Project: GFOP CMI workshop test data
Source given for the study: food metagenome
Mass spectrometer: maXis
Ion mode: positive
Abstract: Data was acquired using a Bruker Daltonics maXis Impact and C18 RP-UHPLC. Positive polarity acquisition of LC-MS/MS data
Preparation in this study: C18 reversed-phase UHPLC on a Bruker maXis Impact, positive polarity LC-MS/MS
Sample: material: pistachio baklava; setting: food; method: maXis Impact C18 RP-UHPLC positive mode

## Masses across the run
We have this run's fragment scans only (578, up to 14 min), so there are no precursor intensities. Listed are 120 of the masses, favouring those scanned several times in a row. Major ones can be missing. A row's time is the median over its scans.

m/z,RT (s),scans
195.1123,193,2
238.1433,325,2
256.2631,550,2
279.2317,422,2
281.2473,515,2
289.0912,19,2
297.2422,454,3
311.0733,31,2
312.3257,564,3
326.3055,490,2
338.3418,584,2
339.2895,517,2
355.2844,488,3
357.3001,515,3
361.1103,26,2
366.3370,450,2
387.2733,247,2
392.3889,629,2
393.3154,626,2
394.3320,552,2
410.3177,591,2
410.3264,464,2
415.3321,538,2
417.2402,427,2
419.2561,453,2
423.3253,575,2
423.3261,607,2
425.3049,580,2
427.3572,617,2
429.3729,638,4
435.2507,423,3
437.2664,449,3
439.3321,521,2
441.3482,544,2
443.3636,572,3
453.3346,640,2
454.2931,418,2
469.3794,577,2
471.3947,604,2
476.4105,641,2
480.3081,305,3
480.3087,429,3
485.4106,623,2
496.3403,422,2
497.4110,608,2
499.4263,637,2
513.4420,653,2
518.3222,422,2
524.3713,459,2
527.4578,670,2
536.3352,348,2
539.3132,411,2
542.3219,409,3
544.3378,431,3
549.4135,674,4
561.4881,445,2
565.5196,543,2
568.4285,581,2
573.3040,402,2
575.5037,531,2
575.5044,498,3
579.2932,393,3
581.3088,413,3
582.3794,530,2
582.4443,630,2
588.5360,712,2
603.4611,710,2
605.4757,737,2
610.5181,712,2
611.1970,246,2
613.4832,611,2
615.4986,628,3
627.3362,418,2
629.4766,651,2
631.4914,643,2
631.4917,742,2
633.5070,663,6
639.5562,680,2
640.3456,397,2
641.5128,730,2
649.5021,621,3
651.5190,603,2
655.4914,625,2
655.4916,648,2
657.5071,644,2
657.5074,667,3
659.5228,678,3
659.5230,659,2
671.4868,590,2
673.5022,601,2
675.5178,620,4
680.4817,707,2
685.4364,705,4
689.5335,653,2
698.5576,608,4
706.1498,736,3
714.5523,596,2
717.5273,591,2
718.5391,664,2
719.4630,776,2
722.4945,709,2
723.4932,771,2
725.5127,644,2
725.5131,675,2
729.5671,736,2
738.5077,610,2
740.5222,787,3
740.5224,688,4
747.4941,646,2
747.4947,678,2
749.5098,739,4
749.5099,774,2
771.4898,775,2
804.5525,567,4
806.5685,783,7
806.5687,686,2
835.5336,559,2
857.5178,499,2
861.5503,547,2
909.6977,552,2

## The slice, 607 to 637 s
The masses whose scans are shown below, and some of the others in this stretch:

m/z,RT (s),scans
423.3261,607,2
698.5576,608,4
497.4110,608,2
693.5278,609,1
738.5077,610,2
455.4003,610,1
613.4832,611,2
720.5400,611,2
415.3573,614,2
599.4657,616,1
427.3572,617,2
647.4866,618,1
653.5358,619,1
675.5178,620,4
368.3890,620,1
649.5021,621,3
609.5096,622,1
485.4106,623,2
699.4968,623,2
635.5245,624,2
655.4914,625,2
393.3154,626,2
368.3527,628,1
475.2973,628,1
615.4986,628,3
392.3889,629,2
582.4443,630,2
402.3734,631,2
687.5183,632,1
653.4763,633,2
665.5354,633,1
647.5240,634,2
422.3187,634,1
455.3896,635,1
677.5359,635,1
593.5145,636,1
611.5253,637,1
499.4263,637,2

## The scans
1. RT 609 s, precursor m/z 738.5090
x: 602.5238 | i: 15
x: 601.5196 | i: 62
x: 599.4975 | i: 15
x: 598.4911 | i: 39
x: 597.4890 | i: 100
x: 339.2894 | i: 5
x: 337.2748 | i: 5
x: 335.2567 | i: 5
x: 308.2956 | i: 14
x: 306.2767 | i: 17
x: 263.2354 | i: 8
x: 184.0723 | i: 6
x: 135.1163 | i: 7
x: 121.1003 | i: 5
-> Ion formula C41H73NO8P+; adduct and structure open. Confidence 0.99. Class: Glycerophospholipids.
Assigned peaks:
121.1003: C9H13+
135.1163: C10H15+
184.0723: C5H15NO4P+
263.2354: C18H31O+
308.2956: C20H38NO+
335.2567: C21H35O3+
337.2748: C21H37O3+
339.2894: C21H39O3+
597.4890: C39H65O4+ loss of C2H8NO4P
601.5196: C39H69O4+ loss of C2H4NO4P

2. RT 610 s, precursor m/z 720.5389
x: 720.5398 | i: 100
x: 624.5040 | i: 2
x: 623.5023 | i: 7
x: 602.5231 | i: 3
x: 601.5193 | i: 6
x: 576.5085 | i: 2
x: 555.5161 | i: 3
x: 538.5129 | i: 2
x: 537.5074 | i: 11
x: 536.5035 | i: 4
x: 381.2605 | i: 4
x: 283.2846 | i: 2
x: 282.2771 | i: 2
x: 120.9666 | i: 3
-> Ion formula C40H75NNaO8+; adduct and structure open. Confidence 0.98. Class: Sphingolipids. This ion alone may not settle the call.
Assigned peaks:
282.2771: C18H36NO+
381.2605: C20H38NaO5+
536.5035: C34H66NO3+ loss of C6H9NaO5
601.5193: C39H69O4+

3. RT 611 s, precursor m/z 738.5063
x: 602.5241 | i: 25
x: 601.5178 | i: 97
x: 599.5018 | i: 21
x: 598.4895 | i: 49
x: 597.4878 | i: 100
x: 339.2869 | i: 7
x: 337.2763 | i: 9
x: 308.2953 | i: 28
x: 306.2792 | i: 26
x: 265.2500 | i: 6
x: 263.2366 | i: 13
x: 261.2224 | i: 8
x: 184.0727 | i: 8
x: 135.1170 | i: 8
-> Ion formula C41H73NO8P+; adduct and structure open. Confidence 0.99. Class: Glycerophospholipids.
Assigned peaks:
135.1170: C10H15+
184.0727: C5H15NO4P+
263.2366: C18H31O+
306.2792: C20H36NO+
308.2953: C20H38NO+
597.4878: C39H65O4+ loss of C2H8NO4P
599.5018: C39H67O4+ loss of C2H6NO4P
601.5178: C39H69O4+ loss of C2H4NO4P

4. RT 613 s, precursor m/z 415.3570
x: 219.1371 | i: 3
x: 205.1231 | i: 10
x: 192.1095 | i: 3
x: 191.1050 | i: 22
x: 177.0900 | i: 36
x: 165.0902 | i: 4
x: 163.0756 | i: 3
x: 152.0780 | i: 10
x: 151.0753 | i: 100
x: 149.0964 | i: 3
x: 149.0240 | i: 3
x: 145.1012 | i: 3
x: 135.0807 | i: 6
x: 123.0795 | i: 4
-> Ion formula probably C28H47O2+. Confidence 0.87. Class: Prenol lipids.
Candidates for C28H46O2 [M+H]+, with the chance of each:
CC(C)=CCCC(C)CCCC(C)CCCC1(C)CCc2cc(O)c(C)c(C)c2O1: 28%
CC(C)=CCCC(C)CCCC(C)CCCC1(C)CCc2c(C)c(O)cc(C)c2O1: 13%
not listed: 59%
Assigned peaks:
123.0795: C8H11O+
135.0807: C9H11O+
151.0753: C9H11O2+
165.0902: C10H13O2+
177.0900: C11H13O2+

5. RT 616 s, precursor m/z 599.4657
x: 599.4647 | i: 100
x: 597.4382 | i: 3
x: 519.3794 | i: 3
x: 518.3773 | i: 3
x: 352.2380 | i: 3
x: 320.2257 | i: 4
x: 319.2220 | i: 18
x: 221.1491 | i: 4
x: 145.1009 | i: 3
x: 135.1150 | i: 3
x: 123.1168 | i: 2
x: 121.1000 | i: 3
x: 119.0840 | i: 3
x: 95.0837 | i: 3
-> Fragments with one fitting formula: 145.1009 C11H13+, 123.1168 C9H15+. Formula: undetermined. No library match.

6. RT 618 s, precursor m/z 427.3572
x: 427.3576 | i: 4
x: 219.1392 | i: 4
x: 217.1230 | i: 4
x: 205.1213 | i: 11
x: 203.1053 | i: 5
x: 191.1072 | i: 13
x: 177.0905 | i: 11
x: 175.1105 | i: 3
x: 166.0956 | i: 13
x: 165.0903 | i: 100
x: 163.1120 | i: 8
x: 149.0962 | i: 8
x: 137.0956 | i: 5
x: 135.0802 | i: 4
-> Ion formula C29H47O2+; adduct and structure open. Confidence 0.94. Class: Prenol lipids.
Candidates for C29H46O2 [M+H]+, with the chance of each:
CC(C)=CCCC(C)=CCCC(C)CCCC1(C)CCc2c(C)c(O)c(C)c(C)c2O1: 48%
not listed: 52%
Assigned peaks:
137.0956: C9H13O+
149.0962: C10H13O+
163.1120: C11H15O+
165.0903: C10H13O2+
177.0905: C11H13O2+
191.1072: C12H15O2+
203.1053: C13H15O2+
205.1213: C13H17O2+
217.1230: C14H17O2+
427.3576: C29H47O2+ (precursor)

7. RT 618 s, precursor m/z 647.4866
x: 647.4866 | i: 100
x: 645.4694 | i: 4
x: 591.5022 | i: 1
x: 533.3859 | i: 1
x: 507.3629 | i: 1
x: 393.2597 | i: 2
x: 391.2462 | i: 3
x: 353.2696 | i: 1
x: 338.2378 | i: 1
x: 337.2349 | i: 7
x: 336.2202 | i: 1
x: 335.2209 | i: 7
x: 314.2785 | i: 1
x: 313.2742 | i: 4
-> Ion formula probably C37H68NaO7+. Confidence 0.76.
Assigned peaks:
313.2742: C19H37O3+
335.2209: C20H31O4+
337.2349: C18H34NaO4+
353.2696: C21H37O4+
391.2462: C21H36NaO5+
393.2597: C21H38NaO5+
507.3629: C28H52NaO6+ loss of C9H16O
647.4866: C37H68NaO7+ (precursor)

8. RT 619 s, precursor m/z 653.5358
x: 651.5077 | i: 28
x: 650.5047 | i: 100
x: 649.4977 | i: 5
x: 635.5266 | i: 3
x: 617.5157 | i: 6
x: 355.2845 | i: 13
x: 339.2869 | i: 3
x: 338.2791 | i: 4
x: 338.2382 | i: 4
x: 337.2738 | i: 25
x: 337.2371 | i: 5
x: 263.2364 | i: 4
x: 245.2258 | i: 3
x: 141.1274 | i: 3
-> C39H73O7+; most likely C39H72O7 as [M+H]+. No structure assigned. Some main peaks are unassigned, so the spectrum may be mixed.

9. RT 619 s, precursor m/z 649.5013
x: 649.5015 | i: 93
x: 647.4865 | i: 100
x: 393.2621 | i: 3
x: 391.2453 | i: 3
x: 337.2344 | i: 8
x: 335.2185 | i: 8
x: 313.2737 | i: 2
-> Ion formula probably C37H70NaO7+.

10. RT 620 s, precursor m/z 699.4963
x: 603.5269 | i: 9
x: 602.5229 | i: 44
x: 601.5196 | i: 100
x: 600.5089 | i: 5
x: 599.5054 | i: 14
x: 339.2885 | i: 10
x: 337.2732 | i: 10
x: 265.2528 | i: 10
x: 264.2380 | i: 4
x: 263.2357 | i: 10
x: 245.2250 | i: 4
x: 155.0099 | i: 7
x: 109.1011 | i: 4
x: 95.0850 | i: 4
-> Lipid PA 36:3 (C39H71O8P, [M+H]+); chains and positions are not fixed. Confidence 0.96.
Assigned peaks:
95.0850: C7H11+
155.0099: C3H8O5P+
245.2250: C18H29+
263.2357: C18H31O+
265.2528: C18H33O+
337.2732: C21H37O3+
339.2885: C21H39O3+
601.5196: C39H69O4+ loss of H3PO4

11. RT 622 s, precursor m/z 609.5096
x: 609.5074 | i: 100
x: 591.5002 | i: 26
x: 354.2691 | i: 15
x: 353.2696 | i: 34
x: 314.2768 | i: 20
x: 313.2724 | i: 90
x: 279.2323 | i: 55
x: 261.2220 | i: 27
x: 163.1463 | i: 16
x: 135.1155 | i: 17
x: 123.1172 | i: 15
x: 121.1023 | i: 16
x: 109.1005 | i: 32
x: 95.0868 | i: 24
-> Ion formula probably C37H69O6+.
Assigned peaks:
109.1005: C8H13+
123.1172: C9H15+
261.2220: C18H29O+
279.2323: C18H31O2+
313.2724: C19H37O3+
353.2696: C21H37O4+
591.5002: C37H67O5+ loss of H2O
609.5074: C37H69O6+ (precursor)

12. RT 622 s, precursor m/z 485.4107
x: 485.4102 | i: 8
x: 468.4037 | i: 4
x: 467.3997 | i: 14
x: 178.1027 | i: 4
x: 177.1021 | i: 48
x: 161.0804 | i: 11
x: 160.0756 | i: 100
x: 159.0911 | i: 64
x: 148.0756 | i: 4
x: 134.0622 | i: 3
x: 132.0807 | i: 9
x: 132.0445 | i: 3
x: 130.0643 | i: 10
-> Likely N-[2-(5-hydroxy-1H-indol-3-yl)ethyl]henicosanamide, CCCCCCCCCCCCCCCCCCCCC(=O)NCCc1c[nH]c2ccc(O)cc12 or a close isomer (C31H52N2O2, [M+H]+). Confidence 0.76. Class: Indoles and derivatives.
Assigned peaks:
130.0643: C9H8N+
132.0807: C9H10N+
148.0756: C9H10NO+
159.0911: C10H11N2+
160.0756: C10H10NO+
177.1021: C10H13N2O+
467.3997: C31H51N2O+ loss of H2O
485.4102: C31H53N2O2+ (precursor)

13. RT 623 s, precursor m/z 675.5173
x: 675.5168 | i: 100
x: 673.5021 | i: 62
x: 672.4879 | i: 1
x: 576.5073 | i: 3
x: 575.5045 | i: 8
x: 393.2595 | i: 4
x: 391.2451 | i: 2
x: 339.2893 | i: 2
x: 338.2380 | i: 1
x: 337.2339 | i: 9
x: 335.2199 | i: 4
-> Comes out with scan 8, and together they fit one molecule, C39H72O7, as [M+H]+ there and [M+Na]+ here. The ion is then C39H72NaO7+.

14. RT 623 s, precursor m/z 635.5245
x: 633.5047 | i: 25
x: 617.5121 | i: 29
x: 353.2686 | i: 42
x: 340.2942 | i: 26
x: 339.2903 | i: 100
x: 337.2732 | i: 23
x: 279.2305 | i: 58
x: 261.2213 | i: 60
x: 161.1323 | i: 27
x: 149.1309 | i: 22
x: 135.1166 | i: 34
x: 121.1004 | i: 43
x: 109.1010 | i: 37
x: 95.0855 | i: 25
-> Ion formula C39H71O6+; adduct and structure open. Confidence 1.00. Class: Glycerolipids.
Assigned peaks:
95.0855: C7H11+
109.1010: C8H13+
121.1004: C9H13+
135.1166: C10H15+
161.1323: C12H17+
261.2213: C18H29O+
279.2305: C18H31O2+
337.2732: C21H37O3+
339.2903: C21H39O3+
353.2686: C21H37O4+
617.5121: C39H69O5+ loss of H2O

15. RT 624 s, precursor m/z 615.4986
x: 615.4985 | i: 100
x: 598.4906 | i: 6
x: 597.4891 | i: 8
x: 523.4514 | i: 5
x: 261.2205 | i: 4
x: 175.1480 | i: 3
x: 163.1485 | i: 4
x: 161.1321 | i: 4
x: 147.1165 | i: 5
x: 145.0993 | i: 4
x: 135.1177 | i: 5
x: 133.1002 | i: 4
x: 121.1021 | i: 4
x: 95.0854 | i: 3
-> C39H67O5+; most likely C39H66O5 as [M+H]+. No structure assigned. Confidence 0.93. Class: Glycerolipids.
Assigned peaks:
95.0854: C7H11+
133.1002: C10H13+
147.1165: C11H15+
161.1321: C12H17+
163.1485: C12H19+
175.1480: C13H19+
261.2205: C18H29O+
523.4514: C36H59O2+ loss of C3H8O3
597.4891: C39H65O4+ loss of H2O
615.4985: C39H67O5+ (precursor)

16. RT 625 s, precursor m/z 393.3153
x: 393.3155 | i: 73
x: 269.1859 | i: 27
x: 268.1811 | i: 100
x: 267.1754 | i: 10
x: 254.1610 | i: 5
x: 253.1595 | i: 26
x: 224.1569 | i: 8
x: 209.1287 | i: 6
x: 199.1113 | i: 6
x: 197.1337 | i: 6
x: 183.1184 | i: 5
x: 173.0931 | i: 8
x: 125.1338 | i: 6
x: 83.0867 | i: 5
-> Ion formula probably C28H41O+. This spectrum alone may not be enough to confirm it. Confidence 0.50.
Candidates for C28H40O [M+H]+, with the chance of each:
Ergosta-4,6,8(14),22-tetraen-3-one, CC(C)C(C)C=CC(C)C1CCC2=C3C=CC4=CC(=O)CCC4(C)C3CCC21C: 18%
not listed: 82%
Assigned peaks:
199.1113: C14H15O+ loss of C14H26
253.1595: C18H21O+ loss of C10H20
268.1811: C19H24O+•
393.3155: C28H41O+ (precursor)

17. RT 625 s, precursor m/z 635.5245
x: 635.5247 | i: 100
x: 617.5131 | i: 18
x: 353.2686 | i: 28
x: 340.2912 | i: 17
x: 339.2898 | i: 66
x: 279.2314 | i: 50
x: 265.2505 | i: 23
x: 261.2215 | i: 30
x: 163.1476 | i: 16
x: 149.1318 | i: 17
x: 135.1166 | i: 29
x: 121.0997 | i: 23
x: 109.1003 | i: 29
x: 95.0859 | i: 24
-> Ion formula probably C39H71O6+.
Assigned peaks:
95.0859: C7H11+
109.1003: C8H13+
135.1166: C10H15+
149.1318: C11H17+
163.1476: C12H19+
261.2215: C18H29O+
279.2314: C18H31O2+
339.2898: C21H39O3+
353.2686: C21H37O4+
617.5131: C39H69O5+ loss of H2O
635.5247: C39H71O6+ (precursor)

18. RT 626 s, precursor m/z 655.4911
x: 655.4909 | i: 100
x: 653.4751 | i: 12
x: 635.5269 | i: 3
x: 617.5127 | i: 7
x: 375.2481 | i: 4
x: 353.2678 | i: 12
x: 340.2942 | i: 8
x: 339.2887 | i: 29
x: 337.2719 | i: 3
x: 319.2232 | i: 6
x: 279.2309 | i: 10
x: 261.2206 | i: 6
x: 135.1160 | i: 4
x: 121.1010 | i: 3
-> C39H68NaO6+; most likely C39H68O6 as [M+Na]+. No structure assigned. Confidence 0.87.
Assigned peaks:
121.1010: C9H13+
135.1160: C10H15+
261.2206: C18H29O+
279.2309: C18H31O2+
319.2232: C18H32NaO3+
339.2887: C21H39O3+
353.2678: C21H37O4+
375.2481: C21H36NaO4+
655.4909: C39H68NaO6+ (precursor)

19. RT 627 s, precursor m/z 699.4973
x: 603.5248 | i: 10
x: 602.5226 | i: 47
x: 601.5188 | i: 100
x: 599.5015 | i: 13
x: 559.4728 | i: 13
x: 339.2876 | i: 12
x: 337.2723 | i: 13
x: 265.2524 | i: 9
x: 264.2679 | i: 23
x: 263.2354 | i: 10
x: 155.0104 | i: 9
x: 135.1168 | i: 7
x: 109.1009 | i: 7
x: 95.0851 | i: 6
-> Lipid PA 36:3 (C39H71O8P, [M+H]+); chains and positions are not fixed. Confidence 0.95.
Assigned peaks:
95.0851: C7H11+
109.1009: C8H13+
135.1168: C10H15+
155.0104: C3H8O5P+
263.2354: C18H31O+
265.2524: C18H33O+
337.2723: C21H37O3+
339.2876: C21H39O3+
559.4728: C36H63O4+ loss of C3H9O4P
599.5015: C39H67O4+
601.5188: C39H69O4+ loss of H3PO4

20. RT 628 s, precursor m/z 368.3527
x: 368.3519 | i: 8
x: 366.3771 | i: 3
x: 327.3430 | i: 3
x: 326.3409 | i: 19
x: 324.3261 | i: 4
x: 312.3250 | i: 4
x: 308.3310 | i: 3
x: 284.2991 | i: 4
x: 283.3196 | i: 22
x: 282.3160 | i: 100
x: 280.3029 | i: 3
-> Ion formula C23H46NO2+; adduct and structure open. Confidence 0.99.
Assigned peaks:
282.3160: C19H40N+ loss of C4H6O2
324.3261: C21H42NO+ loss of C2H4O
326.3409: C21H44NO+ loss of C2H2O
368.3519: C23H46NO2+ (precursor)

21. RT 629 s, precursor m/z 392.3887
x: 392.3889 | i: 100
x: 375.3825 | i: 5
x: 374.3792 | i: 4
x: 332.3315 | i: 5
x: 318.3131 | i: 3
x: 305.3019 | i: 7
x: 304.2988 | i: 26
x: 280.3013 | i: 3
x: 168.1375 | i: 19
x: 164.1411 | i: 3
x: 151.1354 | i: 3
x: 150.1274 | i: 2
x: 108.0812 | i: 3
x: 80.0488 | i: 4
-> C26H50NO+; most likely C26H49NO as [M+H]+. No structure assigned. Confidence 0.91.
Assigned peaks:
80.0488: C5H6N+
108.0812: C7H10N+
150.1274: C10H16N+
168.1375: C10H18NO+
304.2988: C21H38N+ loss of C5H12O
332.3315: C23H42N+ loss of C3H8O
374.3792: C26H48N+ loss of H2O
392.3889: C26H50NO+ (precursor)

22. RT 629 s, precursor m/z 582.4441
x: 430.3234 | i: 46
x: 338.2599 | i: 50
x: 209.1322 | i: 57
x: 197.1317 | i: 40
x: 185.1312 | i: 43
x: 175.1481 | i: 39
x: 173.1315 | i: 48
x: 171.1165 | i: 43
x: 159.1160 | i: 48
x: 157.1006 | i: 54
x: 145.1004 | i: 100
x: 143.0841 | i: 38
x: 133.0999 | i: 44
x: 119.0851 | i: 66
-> Fragments with one fitting formula: 173.1315 C13H17+, 171.1165 C13H15+, 159.1160 C12H15+, 157.1006 C12H13+, 145.1004 C11H13+, 119.0851 C9H11+. Formula: undetermined. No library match.

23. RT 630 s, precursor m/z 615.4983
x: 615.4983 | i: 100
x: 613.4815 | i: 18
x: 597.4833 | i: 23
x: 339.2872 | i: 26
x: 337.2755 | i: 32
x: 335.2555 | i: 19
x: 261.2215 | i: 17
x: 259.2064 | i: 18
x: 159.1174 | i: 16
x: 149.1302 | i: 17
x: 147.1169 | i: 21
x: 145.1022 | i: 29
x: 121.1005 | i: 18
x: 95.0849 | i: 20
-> Ion formula C39H67O5+; adduct and structure open.

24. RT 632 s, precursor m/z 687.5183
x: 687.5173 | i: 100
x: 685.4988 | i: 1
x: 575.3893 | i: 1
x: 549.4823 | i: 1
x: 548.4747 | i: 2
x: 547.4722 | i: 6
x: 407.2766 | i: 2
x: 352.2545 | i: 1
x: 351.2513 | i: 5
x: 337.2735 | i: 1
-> Ion formula probably C40H72NaO7+. This ion alone may not settle the call. Confidence 0.81.
Assigned peaks:
337.2735: C21H37O3+
547.4722: C35H63O4+ loss of C5H9NaO3
549.4823: C33H66NaO4+ loss of C7H6O3
575.3893: C32H56NaO7+ loss of C8H16
687.5173: C40H72NaO7+ (precursor)

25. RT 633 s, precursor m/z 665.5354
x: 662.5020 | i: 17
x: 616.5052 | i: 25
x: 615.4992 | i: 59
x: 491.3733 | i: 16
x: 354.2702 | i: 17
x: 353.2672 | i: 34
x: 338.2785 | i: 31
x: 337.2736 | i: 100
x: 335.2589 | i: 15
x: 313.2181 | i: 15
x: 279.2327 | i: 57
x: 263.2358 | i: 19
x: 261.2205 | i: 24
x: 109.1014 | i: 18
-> Ion formula probably C40H73O7+. Confidence 0.82.
Assigned peaks:
109.1014: C8H13+
261.2205: C18H29O+
263.2358: C18H31O+
279.2327: C18H31O2+
335.2589: C21H35O3+
337.2736: C21H37O3+
353.2672: C21H37O4+
491.3733: C30H51O5+ loss of C10H22O2
615.4992: C39H67O5+

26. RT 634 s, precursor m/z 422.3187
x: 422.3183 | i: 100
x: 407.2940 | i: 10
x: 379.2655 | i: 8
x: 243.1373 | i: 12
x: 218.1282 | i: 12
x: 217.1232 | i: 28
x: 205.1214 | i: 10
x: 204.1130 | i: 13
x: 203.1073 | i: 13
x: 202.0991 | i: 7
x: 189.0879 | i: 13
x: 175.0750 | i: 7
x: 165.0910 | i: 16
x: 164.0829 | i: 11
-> Formula: undetermined. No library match.

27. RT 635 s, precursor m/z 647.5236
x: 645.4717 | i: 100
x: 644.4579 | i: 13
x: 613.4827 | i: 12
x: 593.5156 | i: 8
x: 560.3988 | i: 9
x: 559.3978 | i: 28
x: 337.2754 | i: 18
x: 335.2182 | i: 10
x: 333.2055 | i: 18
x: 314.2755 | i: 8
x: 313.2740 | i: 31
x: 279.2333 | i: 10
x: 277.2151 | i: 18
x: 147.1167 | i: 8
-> Ion formula probably C40H71O6+.

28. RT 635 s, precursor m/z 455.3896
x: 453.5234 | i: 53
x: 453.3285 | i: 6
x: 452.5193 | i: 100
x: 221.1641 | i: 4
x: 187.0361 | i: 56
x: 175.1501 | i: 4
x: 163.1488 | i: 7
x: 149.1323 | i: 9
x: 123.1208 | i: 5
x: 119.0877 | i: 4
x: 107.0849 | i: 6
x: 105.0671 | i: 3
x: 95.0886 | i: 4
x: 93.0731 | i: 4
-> Fragments with one fitting formula: 149.1323 C11H17+, 107.0849 C8H11+. Formula: undetermined. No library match.

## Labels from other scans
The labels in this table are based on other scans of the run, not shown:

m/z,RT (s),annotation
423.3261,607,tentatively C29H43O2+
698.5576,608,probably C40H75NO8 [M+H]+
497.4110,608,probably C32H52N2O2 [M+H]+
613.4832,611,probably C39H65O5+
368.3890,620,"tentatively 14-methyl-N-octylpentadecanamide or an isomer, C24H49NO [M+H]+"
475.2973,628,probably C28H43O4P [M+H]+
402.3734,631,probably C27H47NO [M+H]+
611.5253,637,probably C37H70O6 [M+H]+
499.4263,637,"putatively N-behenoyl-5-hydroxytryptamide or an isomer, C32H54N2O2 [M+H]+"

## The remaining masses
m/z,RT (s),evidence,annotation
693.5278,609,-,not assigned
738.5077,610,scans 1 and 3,C41H73NO8P+
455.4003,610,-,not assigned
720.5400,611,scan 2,probably C40H75NNaO8+
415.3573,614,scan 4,tentatively C28H47O2+
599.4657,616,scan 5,not assigned
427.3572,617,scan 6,C29H47O2+
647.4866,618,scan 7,tentatively C37H68NaO7+
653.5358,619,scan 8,probably C39H72O7 [M+H]+ (the spectrum may be mixed)
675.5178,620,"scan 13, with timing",probably [M+Na]+ of the molecule that gives 653.5358 (C39H72O7)
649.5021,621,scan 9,tentatively C37H70NaO7+
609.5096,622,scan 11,tentatively C37H69O6+
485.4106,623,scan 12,"likely N-[2-(5-hydroxy-1H-indol-3-yl)ethyl]henicosanamide or an isomer, C31H52N2O2 [M+H]+"
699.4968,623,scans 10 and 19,"PA 36:3, C39H71O8P [M+H]+"
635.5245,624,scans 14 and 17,C39H71O6+
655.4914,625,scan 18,probably C39H68O6 [M+Na]+
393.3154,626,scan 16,tentatively C28H41O+
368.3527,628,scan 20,C23H46NO2+
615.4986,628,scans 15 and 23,probably C39H66O5 [M+H]+
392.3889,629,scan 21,probably C26H49NO [M+H]+
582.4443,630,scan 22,not assigned
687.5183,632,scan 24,tentatively C40H72NaO7+
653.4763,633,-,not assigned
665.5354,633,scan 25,tentatively C40H73O7+
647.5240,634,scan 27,tentatively C40H71O6+
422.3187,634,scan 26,not assigned
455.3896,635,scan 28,not assigned
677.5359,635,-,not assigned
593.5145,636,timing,probably [M+H-H2O]+ of the molecule that gives 611.5253 (C37H70O6)

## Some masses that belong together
- At 619 s, 2 masses probably come from one molecule, C39H72O7: 653.5358 [M+H]+ and 675.5178 [M+Na]+.
- At 637 s, 2 masses probably come from one molecule, C37H70O6: 611.5253 [M+H]+ and 593.5145 [M+H-H2O]+.